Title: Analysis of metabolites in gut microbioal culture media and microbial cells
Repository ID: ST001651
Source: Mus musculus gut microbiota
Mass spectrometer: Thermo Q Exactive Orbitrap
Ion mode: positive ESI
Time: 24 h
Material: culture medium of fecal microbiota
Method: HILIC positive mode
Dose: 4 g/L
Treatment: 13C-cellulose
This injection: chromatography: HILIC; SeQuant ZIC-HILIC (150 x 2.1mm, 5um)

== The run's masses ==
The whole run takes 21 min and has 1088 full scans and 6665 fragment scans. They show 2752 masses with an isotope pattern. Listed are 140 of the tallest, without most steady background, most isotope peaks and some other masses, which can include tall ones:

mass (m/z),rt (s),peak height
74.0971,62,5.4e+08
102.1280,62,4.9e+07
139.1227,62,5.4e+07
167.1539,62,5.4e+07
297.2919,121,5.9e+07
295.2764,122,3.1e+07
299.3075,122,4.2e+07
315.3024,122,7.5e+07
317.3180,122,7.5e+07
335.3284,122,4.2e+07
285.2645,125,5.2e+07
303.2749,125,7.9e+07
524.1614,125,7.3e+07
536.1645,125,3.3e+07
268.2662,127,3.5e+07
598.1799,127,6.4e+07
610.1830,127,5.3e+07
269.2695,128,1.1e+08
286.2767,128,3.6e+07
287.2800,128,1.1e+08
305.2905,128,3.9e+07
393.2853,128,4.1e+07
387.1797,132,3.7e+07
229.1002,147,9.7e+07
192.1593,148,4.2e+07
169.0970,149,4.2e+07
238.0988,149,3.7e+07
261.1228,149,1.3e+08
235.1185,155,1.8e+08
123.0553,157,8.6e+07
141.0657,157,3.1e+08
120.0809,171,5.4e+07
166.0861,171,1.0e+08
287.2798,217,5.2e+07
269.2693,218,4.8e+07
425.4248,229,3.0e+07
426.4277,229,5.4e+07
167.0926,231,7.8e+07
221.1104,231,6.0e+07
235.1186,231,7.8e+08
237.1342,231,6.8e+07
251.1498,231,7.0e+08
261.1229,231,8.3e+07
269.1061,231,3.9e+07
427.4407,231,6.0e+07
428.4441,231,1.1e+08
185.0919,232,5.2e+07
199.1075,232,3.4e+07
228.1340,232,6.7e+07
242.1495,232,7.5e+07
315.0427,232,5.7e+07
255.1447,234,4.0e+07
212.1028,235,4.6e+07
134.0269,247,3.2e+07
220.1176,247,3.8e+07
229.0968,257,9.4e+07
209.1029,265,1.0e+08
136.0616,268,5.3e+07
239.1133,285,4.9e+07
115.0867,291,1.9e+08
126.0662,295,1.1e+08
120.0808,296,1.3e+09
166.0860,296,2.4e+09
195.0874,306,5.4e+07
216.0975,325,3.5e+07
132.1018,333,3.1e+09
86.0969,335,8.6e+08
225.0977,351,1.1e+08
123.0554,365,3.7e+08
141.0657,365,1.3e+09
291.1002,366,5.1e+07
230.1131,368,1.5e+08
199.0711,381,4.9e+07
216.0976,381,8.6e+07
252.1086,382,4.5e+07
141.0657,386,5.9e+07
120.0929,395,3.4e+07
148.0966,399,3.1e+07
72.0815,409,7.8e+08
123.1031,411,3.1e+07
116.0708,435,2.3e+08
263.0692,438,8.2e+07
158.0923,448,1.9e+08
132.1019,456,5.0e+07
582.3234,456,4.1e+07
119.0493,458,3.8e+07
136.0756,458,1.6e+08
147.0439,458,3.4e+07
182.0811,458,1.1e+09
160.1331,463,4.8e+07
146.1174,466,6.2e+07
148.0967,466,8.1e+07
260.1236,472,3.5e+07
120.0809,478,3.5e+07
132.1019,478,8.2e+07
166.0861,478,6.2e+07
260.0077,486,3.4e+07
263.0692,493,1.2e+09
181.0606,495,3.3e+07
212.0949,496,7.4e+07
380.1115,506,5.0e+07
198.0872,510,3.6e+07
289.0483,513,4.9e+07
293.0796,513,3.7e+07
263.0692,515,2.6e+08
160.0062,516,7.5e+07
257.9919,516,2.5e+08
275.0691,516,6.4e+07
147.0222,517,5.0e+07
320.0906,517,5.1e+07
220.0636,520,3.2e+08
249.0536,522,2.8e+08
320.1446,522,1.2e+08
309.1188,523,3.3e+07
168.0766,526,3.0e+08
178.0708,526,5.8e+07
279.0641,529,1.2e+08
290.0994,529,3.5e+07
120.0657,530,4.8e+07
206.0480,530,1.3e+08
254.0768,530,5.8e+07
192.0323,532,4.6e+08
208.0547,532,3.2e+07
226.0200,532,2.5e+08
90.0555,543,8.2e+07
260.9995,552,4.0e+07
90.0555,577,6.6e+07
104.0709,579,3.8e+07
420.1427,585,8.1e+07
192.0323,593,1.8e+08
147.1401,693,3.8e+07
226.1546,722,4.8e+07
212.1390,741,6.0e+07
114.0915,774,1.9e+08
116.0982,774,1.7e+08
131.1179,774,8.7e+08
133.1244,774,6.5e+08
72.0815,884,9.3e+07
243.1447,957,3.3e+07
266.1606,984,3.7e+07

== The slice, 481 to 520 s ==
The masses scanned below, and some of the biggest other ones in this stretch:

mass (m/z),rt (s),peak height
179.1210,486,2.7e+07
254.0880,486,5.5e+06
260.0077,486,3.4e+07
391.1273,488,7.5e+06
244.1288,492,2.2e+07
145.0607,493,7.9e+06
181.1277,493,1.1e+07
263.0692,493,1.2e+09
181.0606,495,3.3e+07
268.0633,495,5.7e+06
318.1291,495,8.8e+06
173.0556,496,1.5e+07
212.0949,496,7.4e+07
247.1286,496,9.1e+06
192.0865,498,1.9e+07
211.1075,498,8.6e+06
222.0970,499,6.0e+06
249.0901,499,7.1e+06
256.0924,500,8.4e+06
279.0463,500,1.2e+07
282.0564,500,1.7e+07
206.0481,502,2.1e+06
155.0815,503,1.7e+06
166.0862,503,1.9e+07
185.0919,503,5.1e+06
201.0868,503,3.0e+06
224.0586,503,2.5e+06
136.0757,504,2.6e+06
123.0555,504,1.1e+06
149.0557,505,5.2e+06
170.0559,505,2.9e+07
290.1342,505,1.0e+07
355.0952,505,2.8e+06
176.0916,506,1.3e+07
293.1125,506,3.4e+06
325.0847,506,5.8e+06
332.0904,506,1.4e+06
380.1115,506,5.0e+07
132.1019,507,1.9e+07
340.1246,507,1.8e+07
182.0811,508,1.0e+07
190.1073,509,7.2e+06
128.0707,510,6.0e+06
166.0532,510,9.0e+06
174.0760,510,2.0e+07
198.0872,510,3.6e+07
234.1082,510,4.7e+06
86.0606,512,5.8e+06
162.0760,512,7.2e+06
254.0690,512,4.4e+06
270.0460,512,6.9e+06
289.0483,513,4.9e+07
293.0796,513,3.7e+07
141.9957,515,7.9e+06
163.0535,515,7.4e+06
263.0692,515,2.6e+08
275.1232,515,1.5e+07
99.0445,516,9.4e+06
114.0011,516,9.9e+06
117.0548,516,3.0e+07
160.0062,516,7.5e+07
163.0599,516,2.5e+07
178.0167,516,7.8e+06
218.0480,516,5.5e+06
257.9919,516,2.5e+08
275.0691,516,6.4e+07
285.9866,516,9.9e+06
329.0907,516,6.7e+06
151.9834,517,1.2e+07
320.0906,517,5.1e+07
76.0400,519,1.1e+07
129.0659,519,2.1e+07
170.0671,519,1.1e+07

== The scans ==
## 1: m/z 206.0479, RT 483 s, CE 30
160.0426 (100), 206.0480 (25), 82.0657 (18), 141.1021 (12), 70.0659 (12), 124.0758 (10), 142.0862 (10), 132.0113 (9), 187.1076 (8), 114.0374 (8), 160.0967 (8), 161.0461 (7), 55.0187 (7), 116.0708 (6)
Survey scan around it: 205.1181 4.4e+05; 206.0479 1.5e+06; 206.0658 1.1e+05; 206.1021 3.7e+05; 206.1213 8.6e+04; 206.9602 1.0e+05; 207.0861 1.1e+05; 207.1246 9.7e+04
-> Likely formula C7H11NO4S ([M+H]+, ion C7H12NO4S+). (p = 0.90). Likely class: Carboxylic acids and derivatives.
Annotated peaks:
  55.0187: C3H3O+
  70.0659: C4H8N+
  82.0657: C5H8N+
  114.0374: C5H8NS+ (loss of C2H4O4)
  116.0708: C5H10NO2+ (loss of C2H2O2S)
  124.0758: C7H10NO+ (loss of H2O3S)
  132.0113: C4H6NO2S+ (loss of C3H6O2)
  142.0862: C7H12NO2+ (loss of O2S)
  160.0426: C6H10NO2S+ (loss of CH2O2)
  206.0480: C7H12NO4S+ (precursor)

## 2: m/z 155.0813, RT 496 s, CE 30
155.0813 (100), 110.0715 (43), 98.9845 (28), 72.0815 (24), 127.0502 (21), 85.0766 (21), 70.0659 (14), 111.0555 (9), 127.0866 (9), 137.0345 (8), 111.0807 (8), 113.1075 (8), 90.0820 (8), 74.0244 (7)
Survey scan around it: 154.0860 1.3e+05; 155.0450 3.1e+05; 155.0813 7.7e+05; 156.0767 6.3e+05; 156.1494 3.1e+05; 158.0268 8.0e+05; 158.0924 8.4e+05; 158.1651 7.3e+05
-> Ion formula probably C7H11N2O2+. (p = 0.84).
Annotated peaks:
  70.0659: C4H8N+ (loss of C3H3NO2)
  72.0815: C4H10N+ (loss of C3HNO2)
  74.0244: C2H4NO2+ (loss of C5H7N)
  85.0766: C4H9N2+ (loss of C3H2O2)
  111.0555: C5H7N2O+ (loss of C2H4O)
  127.0502: C5H7N2O2+ (loss of C2H4)
  127.0866: C6H11N2O+ (loss of CO)
  155.0813: C7H11N2O2+ (precursor)

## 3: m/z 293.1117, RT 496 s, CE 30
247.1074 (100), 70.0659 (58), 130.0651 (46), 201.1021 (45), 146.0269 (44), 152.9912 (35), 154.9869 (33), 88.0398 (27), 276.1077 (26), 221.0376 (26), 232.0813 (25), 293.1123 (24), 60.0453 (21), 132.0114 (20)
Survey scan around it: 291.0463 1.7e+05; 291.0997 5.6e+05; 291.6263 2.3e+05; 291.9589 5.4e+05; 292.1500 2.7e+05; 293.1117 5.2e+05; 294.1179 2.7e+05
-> Losses from the precursor: CH2O2 to 247.1074. Low-mass fragments fit 130.0651 C9H8N+, 88.0398 C3H6NO2+, 70.0659 C4H8N+.

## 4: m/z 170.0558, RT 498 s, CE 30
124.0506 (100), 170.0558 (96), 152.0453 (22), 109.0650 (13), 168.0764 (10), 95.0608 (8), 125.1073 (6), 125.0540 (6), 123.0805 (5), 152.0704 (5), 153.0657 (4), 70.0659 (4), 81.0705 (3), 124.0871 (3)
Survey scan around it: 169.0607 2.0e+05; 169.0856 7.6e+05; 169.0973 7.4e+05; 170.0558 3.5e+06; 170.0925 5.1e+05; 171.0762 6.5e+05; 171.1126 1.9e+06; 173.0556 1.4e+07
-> Likely formula C6H7N3O3 ([M+H]+, ion C6H8N3O3+). (p = 0.92).
Annotated peaks:
  95.0608: C5H7N2+ (loss of CHNO3)
  124.0506: C5H6N3O+ (loss of CH2O2)
  152.0453: C6H6N3O2+ (loss of H2O)
  170.0558: C6H8N3O3+ (precursor)

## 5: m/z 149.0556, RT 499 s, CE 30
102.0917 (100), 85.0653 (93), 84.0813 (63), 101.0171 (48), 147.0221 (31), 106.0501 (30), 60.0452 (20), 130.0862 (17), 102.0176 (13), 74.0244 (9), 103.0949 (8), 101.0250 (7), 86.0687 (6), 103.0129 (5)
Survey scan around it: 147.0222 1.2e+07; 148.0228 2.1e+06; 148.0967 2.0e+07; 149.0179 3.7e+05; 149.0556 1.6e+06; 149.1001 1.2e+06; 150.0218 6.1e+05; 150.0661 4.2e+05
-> Low-mass fragments fit 106.0501 C3H8NO3+, 74.0244 C2H4NO2+. The spectrum may be mixed.

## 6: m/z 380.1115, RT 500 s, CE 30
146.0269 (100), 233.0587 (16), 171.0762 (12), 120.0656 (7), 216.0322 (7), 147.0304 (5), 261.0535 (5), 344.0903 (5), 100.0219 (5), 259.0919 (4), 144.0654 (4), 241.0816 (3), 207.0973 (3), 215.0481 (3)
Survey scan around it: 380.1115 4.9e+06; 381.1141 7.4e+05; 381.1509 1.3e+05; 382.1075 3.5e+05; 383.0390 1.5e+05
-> Likely formula C13H21N3O8S ([M+H]+, ion C13H22N3O8S+). (p = 0.85).
Annotated peaks:
  100.0219: C4H6NS+
  120.0656: C4H10NO3+
  146.0269: C5H8NO2S+
  171.0762: C7H11N2O3+
  216.0322: C8H10NO4S+
  233.0587: C8H13N2O4S+
  259.0919: C10H15N2O6+
  261.0535: C9H13N2O5S+
  344.0903: C13H18N3O6S+ (loss of 2 H2O)

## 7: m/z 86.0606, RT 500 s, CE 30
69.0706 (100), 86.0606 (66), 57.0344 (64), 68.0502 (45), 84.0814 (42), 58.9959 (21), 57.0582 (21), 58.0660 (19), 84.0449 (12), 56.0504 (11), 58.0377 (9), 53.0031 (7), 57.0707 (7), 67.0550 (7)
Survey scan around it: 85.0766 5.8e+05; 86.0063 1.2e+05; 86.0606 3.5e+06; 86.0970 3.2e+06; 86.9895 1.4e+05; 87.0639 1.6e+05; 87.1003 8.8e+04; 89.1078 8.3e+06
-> Losses from the precursor: H2O to 68.0502. Low-mass fragments fit 84.0449 C4H6NO+, 68.0502 C4H6N+. The spectrum may be mixed.

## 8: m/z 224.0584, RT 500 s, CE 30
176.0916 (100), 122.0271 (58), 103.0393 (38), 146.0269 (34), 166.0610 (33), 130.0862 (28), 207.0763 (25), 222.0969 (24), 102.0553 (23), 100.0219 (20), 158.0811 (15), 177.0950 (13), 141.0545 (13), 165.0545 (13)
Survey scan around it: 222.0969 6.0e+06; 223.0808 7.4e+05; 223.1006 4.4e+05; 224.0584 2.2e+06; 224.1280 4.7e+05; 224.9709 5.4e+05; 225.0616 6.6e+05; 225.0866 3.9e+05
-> Low-mass fragments fit 130.0862 C6H12NO2+, 103.0393 C4H7O3+, 102.0553 C4H8NO2+.

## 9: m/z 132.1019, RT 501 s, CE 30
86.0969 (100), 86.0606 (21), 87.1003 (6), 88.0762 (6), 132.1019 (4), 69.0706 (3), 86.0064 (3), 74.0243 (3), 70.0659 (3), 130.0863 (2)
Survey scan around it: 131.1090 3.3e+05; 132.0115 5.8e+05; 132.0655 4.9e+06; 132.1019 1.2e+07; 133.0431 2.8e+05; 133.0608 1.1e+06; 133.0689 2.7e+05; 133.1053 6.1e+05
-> Likely formula C6H13NO2 ([M+H]+, ion C6H14NO2+). (p = 0.95). Likely class: Carboxylic acids and derivatives.
Annotated peaks:
  86.0606: C4H8NO+ (loss of C2H6O)
  86.0969: C5H12N+ (loss of CH2O2)
  88.0762: C4H10NO+ (loss of C2H4O)
  132.1019: C6H14NO2+ (precursor)
Chance of each structure for C6H13NO2 [M+H]+:
  Leucine, CC(C)CC(N)C(=O)O: 0.27
  Isoleucine, CCC(C)C(N)C(=O)O: 0.06
  not listed: 0.67

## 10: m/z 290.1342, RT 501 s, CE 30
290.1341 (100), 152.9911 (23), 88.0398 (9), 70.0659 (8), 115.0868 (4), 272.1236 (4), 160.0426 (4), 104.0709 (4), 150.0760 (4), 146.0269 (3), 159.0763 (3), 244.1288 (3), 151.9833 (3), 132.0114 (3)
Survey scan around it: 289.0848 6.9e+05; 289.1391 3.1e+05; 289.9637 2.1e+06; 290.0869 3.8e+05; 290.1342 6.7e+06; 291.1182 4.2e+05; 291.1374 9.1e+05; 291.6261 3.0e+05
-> Ion formula probably C11H20N3O6+. This spectrum alone may not be enough to confirm it. (p = 0.84).
Annotated peaks:
  70.0659: C4H8N+
  88.0398: C3H6NO2+
  104.0709: C4H10NO2+
  115.0868: C5H11N2O+
  150.0760: C5H12NO4+
  159.0763: C6H11N2O3+
  244.1288: C10H18N3O4+ (loss of CH2O2)
  272.1236: C11H18N3O5+ (loss of H2O)
  290.1341: C11H20N3O6+ (precursor)
Chance of each structure for C11H19N3O6 [M+H]+:
  CC(=O)NC(C)C(=O)NC(CO)C(=O)NC(C)C(=O)O (in silico): 0.16
  not listed: 0.84

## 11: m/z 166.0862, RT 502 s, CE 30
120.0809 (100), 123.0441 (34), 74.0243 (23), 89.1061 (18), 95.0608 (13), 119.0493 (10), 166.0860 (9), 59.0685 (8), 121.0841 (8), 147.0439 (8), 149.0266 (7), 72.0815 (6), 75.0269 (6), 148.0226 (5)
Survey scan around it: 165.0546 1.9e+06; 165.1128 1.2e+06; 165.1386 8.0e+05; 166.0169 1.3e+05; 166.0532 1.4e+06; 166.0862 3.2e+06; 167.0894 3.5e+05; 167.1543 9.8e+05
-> Likely formula C9H11NO2 ([M+H]+, ion C9H12NO2+). (p = 0.83).
Annotated peaks:
  74.0243: C2H4NO2+ (loss of C7H8)
  119.0493: C8H7O+ (loss of CH5NO)
  120.0809: C8H10N+ (loss of CH2O2)
  123.0441: C7H7O2+ (loss of C2H5N)
  166.0860: C9H12NO2+ (precursor)
Chance of each structure for C9H11NO2 [M+H]+:
  Phenylalanine, NC(Cc1ccccc1)C(=O)O: 0.10
  not listed: 0.90

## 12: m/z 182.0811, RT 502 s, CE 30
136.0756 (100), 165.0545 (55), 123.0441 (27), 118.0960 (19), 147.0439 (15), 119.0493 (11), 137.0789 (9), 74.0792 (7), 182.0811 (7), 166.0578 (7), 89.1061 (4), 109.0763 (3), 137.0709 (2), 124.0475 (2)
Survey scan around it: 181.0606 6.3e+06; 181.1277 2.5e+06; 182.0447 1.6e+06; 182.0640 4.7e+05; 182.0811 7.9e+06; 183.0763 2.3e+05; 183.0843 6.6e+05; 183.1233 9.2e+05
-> Tyrosine, C9H11NO3, [M+H]+, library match (level 2). SMILES NC(Cc1ccc(O)cc1)C(=O)O.
Annotated peaks:
  119.0493: C8H7O+ (loss of CH5NO2)
  123.0441: C7H7O2+ (loss of C2H5NO)
  136.0756: C8H10NO+ (loss of CH2O2)
  147.0439: C9H7O2+ (loss of H2O + NH3)
  165.0545: C9H9O3+ (loss of NH3)
  182.0811: C9H12NO3+ (precursor)

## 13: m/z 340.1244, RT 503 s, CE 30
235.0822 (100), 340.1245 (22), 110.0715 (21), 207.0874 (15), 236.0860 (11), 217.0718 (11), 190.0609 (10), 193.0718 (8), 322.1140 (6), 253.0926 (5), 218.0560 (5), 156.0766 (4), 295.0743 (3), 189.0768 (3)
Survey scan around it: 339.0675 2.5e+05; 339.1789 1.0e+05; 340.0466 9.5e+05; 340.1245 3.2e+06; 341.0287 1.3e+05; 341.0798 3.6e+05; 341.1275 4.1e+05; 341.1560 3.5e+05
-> Tentative formulas, best first: C13H18N5O6+, score 0.72. Top candidate: [M+H]+ of C13H17N5O6. Under C13H18N5O6+: fragment formulas: 322.1140 C13H16N5O5+, 253.0926 C10H13N4O4+, 235.0822 C10H11N4O3+, 218.0560 C10H8N3O3+, 190.0609 C9H8N3O2+, 110.0715 C5H8N3+.

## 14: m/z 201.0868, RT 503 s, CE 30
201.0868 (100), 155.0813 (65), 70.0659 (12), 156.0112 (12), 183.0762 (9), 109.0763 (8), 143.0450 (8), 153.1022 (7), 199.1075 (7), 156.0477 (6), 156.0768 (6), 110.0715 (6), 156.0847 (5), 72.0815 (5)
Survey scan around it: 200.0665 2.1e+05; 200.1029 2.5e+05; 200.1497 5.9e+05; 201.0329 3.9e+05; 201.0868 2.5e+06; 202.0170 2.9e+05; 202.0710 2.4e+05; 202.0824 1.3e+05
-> Ion formula C8H13N2O4+; adduct and structure open. (p = 1.00). Likely class: Carboxylic acids and derivatives.
Annotated peaks:
  70.0659: C4H8N+
  72.0815: C4H10N+
  109.0763: C6H9N2+ (loss of C2H4O4)
  143.0450: C5H7N2O3+ (loss of C3H6O)
  155.0813: C7H11N2O2+ (loss of CH2O2)
  183.0762: C8H11N2O3+ (loss of H2O)
  201.0868: C8H13N2O4+ (precursor)

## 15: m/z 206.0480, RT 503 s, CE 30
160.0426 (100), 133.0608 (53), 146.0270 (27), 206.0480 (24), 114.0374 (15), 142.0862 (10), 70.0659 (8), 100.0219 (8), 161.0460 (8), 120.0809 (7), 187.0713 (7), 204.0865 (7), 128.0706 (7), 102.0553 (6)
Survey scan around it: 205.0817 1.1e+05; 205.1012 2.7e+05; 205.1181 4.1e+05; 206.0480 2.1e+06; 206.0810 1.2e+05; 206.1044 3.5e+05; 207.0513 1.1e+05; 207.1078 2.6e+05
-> Likely formula C7H11NO4S ([M+H]+, ion C7H12NO4S+). (p = 0.85). Likely class: Carboxylic acids and derivatives.
Annotated peaks:
  70.0659: C4H8N+
  100.0219: C4H6NS+
  102.0553: C4H8NO2+
  114.0374: C5H8NS+ (loss of C2H4O4)
  128.0706: C6H10NO2+ (loss of CH2O2S)
  142.0862: C7H12NO2+ (loss of O2S)
  146.0270: C5H8NO2S+ (loss of C2H4O2)
  160.0426: C6H10NO2S+ (loss of CH2O2)
  206.0480: C7H12NO4S+ (precursor)

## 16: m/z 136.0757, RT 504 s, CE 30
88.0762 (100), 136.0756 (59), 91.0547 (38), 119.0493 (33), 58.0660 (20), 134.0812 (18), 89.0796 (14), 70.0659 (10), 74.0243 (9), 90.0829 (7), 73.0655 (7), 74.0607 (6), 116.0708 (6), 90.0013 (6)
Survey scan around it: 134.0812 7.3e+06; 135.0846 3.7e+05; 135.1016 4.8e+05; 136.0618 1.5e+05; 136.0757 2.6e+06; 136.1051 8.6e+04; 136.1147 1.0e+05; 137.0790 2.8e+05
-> Ion formula probably C8H10NO+. May be an in-source fragment.

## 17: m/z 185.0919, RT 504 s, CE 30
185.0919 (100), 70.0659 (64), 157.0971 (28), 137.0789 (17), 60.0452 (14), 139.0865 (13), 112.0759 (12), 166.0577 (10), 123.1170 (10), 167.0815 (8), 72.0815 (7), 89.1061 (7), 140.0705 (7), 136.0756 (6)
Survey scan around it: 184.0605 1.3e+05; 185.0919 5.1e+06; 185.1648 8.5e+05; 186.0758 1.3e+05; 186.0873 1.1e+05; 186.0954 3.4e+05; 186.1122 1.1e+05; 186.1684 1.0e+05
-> Ion formula C8H13N2O3+; adduct and structure open. (p = 0.99). Likely class: Carboxylic acids and derivatives. May be an in-source fragment.
Annotated peaks:
  60.0452: C2H6NO+
  70.0659: C4H8N+
  72.0815: C4H10N+
  112.0759: C6H10NO+ (loss of C2H3NO2)
  139.0865: C7H11N2O+ (loss of CH2O2)
  140.0705: C7H10NO2+ (loss of CH3NO)
  157.0971: C7H13N2O2+ (loss of CO)
  167.0815: C8H11N2O2+ (loss of H2O)
  185.0919: C8H13N2O3+ (precursor)

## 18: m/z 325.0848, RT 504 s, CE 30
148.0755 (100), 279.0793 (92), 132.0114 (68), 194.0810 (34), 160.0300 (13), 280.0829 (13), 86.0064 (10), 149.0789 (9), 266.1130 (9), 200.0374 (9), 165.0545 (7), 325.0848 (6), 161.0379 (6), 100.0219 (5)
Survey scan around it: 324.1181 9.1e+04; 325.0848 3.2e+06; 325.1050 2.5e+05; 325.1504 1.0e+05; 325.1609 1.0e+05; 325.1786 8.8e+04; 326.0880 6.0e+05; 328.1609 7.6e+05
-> Likely formula C14H16N2O5S ([M+H]+, ion C14H17N2O5S+). (p = 0.71).
Annotated peaks:
  86.0064: C3H4NS+
  100.0219: C4H6NS+
  132.0114: C4H6NO2S+
  148.0755: C9H10NO+
  165.0545: C9H9O3+
  194.0810: C10H12NO3+
  200.0374: C8H10NO3S+
  279.0793: C13H15N2O3S+ (loss of CH2O2)
  325.0848: C14H17N2O5S+ (precursor)
Chance of each structure for C14H16N2O5S [M+H]+:
  O=C(O)C1CSC(CNC(Cc2ccc(O)cc2)C(=O)O)=N1 (in silico): 0.15
  not listed: 0.85

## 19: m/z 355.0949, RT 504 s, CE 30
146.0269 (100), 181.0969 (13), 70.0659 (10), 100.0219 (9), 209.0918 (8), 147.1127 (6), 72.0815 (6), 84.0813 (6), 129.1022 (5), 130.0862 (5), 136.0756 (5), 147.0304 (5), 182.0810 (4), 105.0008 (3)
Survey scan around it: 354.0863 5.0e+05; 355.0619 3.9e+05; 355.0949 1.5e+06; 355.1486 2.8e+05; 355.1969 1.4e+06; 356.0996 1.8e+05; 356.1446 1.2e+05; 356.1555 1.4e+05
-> Low-mass fragments fit 147.1127 C6H15N2O2+, 130.0862 C6H12NO2+, 129.1022 C6H13N2O+, 84.0813 C5H10N+, 72.0815 C4H10N+, 70.0659 C4H8N+. Tentative formulas, best first: C15H19N2O6S+, score 0.44. The spectrum may be mixed.

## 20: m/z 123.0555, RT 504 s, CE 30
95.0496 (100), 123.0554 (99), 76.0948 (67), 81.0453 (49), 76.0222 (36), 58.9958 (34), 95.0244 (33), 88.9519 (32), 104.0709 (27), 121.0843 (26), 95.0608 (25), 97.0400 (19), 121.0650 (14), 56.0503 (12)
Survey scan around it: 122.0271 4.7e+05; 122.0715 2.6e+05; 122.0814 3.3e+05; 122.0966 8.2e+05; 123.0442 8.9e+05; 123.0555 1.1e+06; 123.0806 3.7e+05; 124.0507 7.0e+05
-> Ion formula probably C6H7N2O+. The spectrum may be mixed.

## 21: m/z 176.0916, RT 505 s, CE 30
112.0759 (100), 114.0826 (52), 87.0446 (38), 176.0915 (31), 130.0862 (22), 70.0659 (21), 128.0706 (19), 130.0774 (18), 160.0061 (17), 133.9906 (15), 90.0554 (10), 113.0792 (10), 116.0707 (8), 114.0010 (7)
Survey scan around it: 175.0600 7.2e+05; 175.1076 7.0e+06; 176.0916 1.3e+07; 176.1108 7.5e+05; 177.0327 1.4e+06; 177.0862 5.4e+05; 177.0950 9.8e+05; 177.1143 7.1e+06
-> Likely formula C7H13NO4 ([M+H]+, ion C7H14NO4+). (p = 0.97). Likely class: Carboxylic acids and derivatives.
Annotated peaks:
  70.0659: C4H8N+
  87.0446: C4H7O2+ (loss of C3H7NO2)
  90.0554: C3H8NO2+ (loss of C4H6O2)
  112.0759: C6H10NO+ (loss of CH2O2 + H2O)
  116.0707: C5H10NO2+ (loss of C2H4O2)
  128.0706: C6H10NO2+ (loss of CH4O2)
  130.0862: C6H12NO2+ (loss of CH2O2)
  176.0915: C7H14NO4+ (precursor)

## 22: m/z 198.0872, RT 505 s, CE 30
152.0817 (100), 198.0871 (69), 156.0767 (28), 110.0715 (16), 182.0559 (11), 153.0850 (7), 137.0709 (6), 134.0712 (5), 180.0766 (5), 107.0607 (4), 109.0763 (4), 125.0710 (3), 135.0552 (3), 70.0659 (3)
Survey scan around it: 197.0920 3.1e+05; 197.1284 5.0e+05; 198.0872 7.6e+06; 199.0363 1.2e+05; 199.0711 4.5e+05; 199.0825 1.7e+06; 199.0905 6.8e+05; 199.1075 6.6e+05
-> Likely formula C8H11N3O3 ([M+H]+, ion C8H12N3O3+). (p = 0.97). Likely class: Carboxylic acids and derivatives.
Annotated peaks:
  107.0607: C6H7N2+ (loss of C2H5NO3)
  109.0763: C6H9N2+ (loss of C2H3NO3)
  110.0715: C5H8N3+ (loss of C3H4O3)
  134.0712: C7H8N3+ (loss of CH2O2 + H2O)
  137.0709: C7H9N2O+ (loss of CH3NO2)
  152.0817: C7H10N3O+ (loss of CH2O2)
  156.0767: C6H10N3O2+ (loss of C2H2O)
  180.0766: C8H10N3O2+ (loss of H2O)
  182.0559: C7H8N3O3+ (loss of CH4)
  198.0871: C8H12N3O3+ (precursor)
Chance of each structure for C8H11N3O3 [M+H]+:
  3-(2-acetyl-1H-imidazol-5-yl)-2-aminopropanoic acid, CC(=O)c1ncc(CC(N)C(=O)O)[nH]1: 0.07
  N-Acetylhistidine, CC(=O)NC(Cc1cnc[nH]1)C(=O)O: 0.06
  not listed: 0.87

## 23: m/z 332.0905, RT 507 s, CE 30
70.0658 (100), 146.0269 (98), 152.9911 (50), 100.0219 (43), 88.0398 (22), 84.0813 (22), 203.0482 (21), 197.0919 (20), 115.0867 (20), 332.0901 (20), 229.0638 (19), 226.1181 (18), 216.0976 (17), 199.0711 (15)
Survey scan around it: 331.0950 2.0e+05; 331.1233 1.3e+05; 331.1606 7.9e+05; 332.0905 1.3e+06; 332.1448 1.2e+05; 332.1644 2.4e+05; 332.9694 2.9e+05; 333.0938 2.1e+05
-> Losses from the precursor: C5H7NO3 to 203.0482. Low-mass fragments fit 115.0867 C5H11N2O+, 88.0398 C3H6NO2+, 84.0813 C5H10N+, 70.0658 C4H8N+.

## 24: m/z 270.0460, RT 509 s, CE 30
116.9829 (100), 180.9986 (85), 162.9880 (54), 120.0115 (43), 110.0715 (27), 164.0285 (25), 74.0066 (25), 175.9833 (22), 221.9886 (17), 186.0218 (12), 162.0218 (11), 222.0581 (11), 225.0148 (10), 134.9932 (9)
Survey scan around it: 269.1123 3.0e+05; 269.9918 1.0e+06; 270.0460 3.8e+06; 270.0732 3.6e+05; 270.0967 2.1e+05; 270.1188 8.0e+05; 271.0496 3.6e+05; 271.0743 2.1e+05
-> Ion formula probably C8H16NO5S2+. (p = 0.75).
Annotated peaks:
  74.0066: C2H4NS+
  120.0115: C3H6NO2S+
  134.9932: C4H7OS2+
  162.0218: C5H8NO3S+
  162.9880: C5H7O2S2+
  175.9833: C5H6NO2S2+
  180.9986: C5H9O3S2+ (loss of C3H7NO2)
  186.0218: C7H8NO3S+
  221.9886: C6H8NO4S2+

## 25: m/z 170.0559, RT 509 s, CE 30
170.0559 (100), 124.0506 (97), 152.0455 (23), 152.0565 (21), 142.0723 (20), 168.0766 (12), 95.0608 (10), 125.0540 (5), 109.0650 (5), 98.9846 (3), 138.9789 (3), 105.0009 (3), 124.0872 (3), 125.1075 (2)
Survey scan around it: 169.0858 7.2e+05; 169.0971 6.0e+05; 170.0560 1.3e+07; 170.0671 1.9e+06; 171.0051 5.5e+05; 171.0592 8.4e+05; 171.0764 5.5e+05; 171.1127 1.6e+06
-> Likely formula C6H7N3O3 ([M+H]+, ion C6H8N3O3+). (p = 0.93).
Annotated peaks:
  95.0608: C5H7N2+ (loss of CHNO3)
  124.0506: C5H6N3O+ (loss of CH2O2)
  152.0455: C6H6N3O2+ (loss of H2O)
  170.0559: C6H8N3O3+ (precursor)

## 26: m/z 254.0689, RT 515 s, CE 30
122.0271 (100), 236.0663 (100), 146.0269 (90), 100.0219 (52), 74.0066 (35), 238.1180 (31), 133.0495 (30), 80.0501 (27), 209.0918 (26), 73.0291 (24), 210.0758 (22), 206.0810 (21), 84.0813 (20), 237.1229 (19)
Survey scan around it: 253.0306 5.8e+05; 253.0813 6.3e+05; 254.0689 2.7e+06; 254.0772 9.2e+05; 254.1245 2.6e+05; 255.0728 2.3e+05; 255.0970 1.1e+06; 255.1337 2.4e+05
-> Likely formula C8H15NO6S ([M+H]+, ion C8H16NO6S+). (p = 0.96).
Annotated peaks:
  73.0291: C3H5O2+
  74.0066: C2H4NS+
  80.0501: C5H6N+
  84.0813: C5H10N+
  100.0219: C4H6NS+
  122.0271: C3H8NO2S+
  133.0495: C5H9O4+
  146.0269: C5H8NO2S+

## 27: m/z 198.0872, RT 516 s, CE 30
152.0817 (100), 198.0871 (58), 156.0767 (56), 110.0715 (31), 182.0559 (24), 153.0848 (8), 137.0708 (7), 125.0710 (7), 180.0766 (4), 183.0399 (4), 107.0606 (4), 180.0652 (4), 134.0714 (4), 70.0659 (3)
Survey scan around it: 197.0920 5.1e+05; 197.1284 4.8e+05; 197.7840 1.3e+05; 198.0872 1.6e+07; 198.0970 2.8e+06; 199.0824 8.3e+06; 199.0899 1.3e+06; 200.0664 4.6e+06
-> Likely formula C8H11N3O3 ([M+H]+, ion C8H12N3O3+). (p = 0.96). Likely class: Carboxylic acids and derivatives.
Annotated peaks:
  107.0606: C6H7N2+ (loss of C2H5NO3)
  110.0715: C5H8N3+ (loss of C3H4O3)
  125.0710: C6H9N2O+ (loss of C2H3NO2)
  137.0708: C7H9N2O+ (loss of CH3NO2)
  152.0817: C7H10N3O+ (loss of CH2O2)
  156.0767: C6H10N3O2+ (loss of C2H2O)
  180.0766: C8H10N3O2+ (loss of H2O)
  182.0559: C7H8N3O3+ (loss of CH4)
  198.0871: C8H12N3O3+ (precursor)
Chance of each structure for C8H11N3O3 [M+H]+:
  3-(2-acetyl-1H-imidazol-5-yl)-2-aminopropanoic acid, CC(=O)c1ncc(CC(N)C(=O)O)[nH]1: 0.07
  N-Acetylhistidine, CC(=O)NC(Cc1cnc[nH]1)C(=O)O: 0.06
  not listed: 0.87

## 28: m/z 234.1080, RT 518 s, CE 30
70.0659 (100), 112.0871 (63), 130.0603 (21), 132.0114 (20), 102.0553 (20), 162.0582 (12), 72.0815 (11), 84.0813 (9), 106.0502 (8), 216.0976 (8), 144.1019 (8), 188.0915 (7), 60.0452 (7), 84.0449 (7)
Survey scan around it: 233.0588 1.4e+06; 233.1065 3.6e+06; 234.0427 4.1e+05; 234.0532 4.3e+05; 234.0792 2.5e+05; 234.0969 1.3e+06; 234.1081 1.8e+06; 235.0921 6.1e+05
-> Likely formula C8H15N3O5 ([M+H]+, ion C8H16N3O5+). (p = 0.94).
Annotated peaks:
  60.0452: C2H6NO+
  70.0659: C4H8N+
  72.0815: C4H10N+
  84.0449: C4H6NO+
  84.0813: C5H10N+
  102.0553: C4H8NO2+
  106.0502: C3H8NO3+
  112.0871: C5H10N3+
  130.0603: C4H8N3O2+
  144.1019: C7H14NO2+ (loss of CH2N2O3)
  216.0976: C8H14N3O4+ (loss of H2O)

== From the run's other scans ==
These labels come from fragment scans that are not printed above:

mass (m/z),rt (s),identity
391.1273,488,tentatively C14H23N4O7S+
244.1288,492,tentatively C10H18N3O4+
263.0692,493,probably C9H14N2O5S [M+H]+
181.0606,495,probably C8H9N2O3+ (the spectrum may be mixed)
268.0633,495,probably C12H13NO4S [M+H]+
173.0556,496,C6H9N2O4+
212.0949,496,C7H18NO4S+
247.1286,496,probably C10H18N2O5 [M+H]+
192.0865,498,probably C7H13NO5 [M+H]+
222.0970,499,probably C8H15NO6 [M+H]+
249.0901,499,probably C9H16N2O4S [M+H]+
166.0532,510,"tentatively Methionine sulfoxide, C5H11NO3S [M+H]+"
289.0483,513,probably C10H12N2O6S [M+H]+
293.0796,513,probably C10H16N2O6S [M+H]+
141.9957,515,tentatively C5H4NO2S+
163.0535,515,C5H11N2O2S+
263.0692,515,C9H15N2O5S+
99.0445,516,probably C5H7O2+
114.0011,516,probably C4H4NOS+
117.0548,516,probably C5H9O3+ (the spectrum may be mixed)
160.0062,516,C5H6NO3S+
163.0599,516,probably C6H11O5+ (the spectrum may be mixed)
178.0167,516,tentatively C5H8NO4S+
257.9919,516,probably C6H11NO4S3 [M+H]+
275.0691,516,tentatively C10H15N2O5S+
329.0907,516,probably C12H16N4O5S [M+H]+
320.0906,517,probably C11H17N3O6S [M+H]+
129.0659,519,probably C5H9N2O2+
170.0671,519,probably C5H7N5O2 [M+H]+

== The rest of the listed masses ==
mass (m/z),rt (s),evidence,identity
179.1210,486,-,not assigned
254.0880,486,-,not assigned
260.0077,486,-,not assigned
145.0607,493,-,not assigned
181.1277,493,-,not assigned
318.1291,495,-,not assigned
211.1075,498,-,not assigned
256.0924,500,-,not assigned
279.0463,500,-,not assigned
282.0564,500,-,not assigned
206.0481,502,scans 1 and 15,probably C7H11NO4S [M+H]+
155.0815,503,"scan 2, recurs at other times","tentatively C7H11N2O2+ (perhaps background, or a peak's tail)"
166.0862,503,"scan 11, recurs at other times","probably C9H11NO2 [M+H]+ (perhaps background, or a peak's tail)"
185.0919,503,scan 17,C8H13N2O3+
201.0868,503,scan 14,C8H13N2O4+
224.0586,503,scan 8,not assigned
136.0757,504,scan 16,tentatively C8H10NO+
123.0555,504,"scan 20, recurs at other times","tentatively C6H7N2O+ (the spectrum may be mixed) (perhaps background, or a peak's tail)"
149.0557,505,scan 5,not assigned
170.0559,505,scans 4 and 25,probably C6H7N3O3 [M+H]+
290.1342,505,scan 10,tentatively C11H20N3O6+
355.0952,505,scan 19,not assigned
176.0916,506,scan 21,probably C7H13NO4 [M+H]+
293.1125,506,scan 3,not assigned
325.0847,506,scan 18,probably C14H16N2O5S [M+H]+
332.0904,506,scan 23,not assigned
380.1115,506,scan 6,probably C13H21N3O8S [M+H]+
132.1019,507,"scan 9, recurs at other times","probably C6H13NO2 [M+H]+ (perhaps background, or a peak's tail)"
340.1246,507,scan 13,not assigned
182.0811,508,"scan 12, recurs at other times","putatively Tyrosine, C9H11NO3 [M+H]+ (perhaps background, or a peak's tail)"
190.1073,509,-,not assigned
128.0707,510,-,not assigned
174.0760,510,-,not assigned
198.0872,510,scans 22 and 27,probably C8H11N3O3 [M+H]+
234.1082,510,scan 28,probably C8H15N3O5 [M+H]+
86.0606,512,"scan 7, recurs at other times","not assigned (perhaps background, or a peak's tail)"
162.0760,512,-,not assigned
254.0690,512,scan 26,probably C8H15NO6S [M+H]+
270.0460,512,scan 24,tentatively C8H16NO5S2+
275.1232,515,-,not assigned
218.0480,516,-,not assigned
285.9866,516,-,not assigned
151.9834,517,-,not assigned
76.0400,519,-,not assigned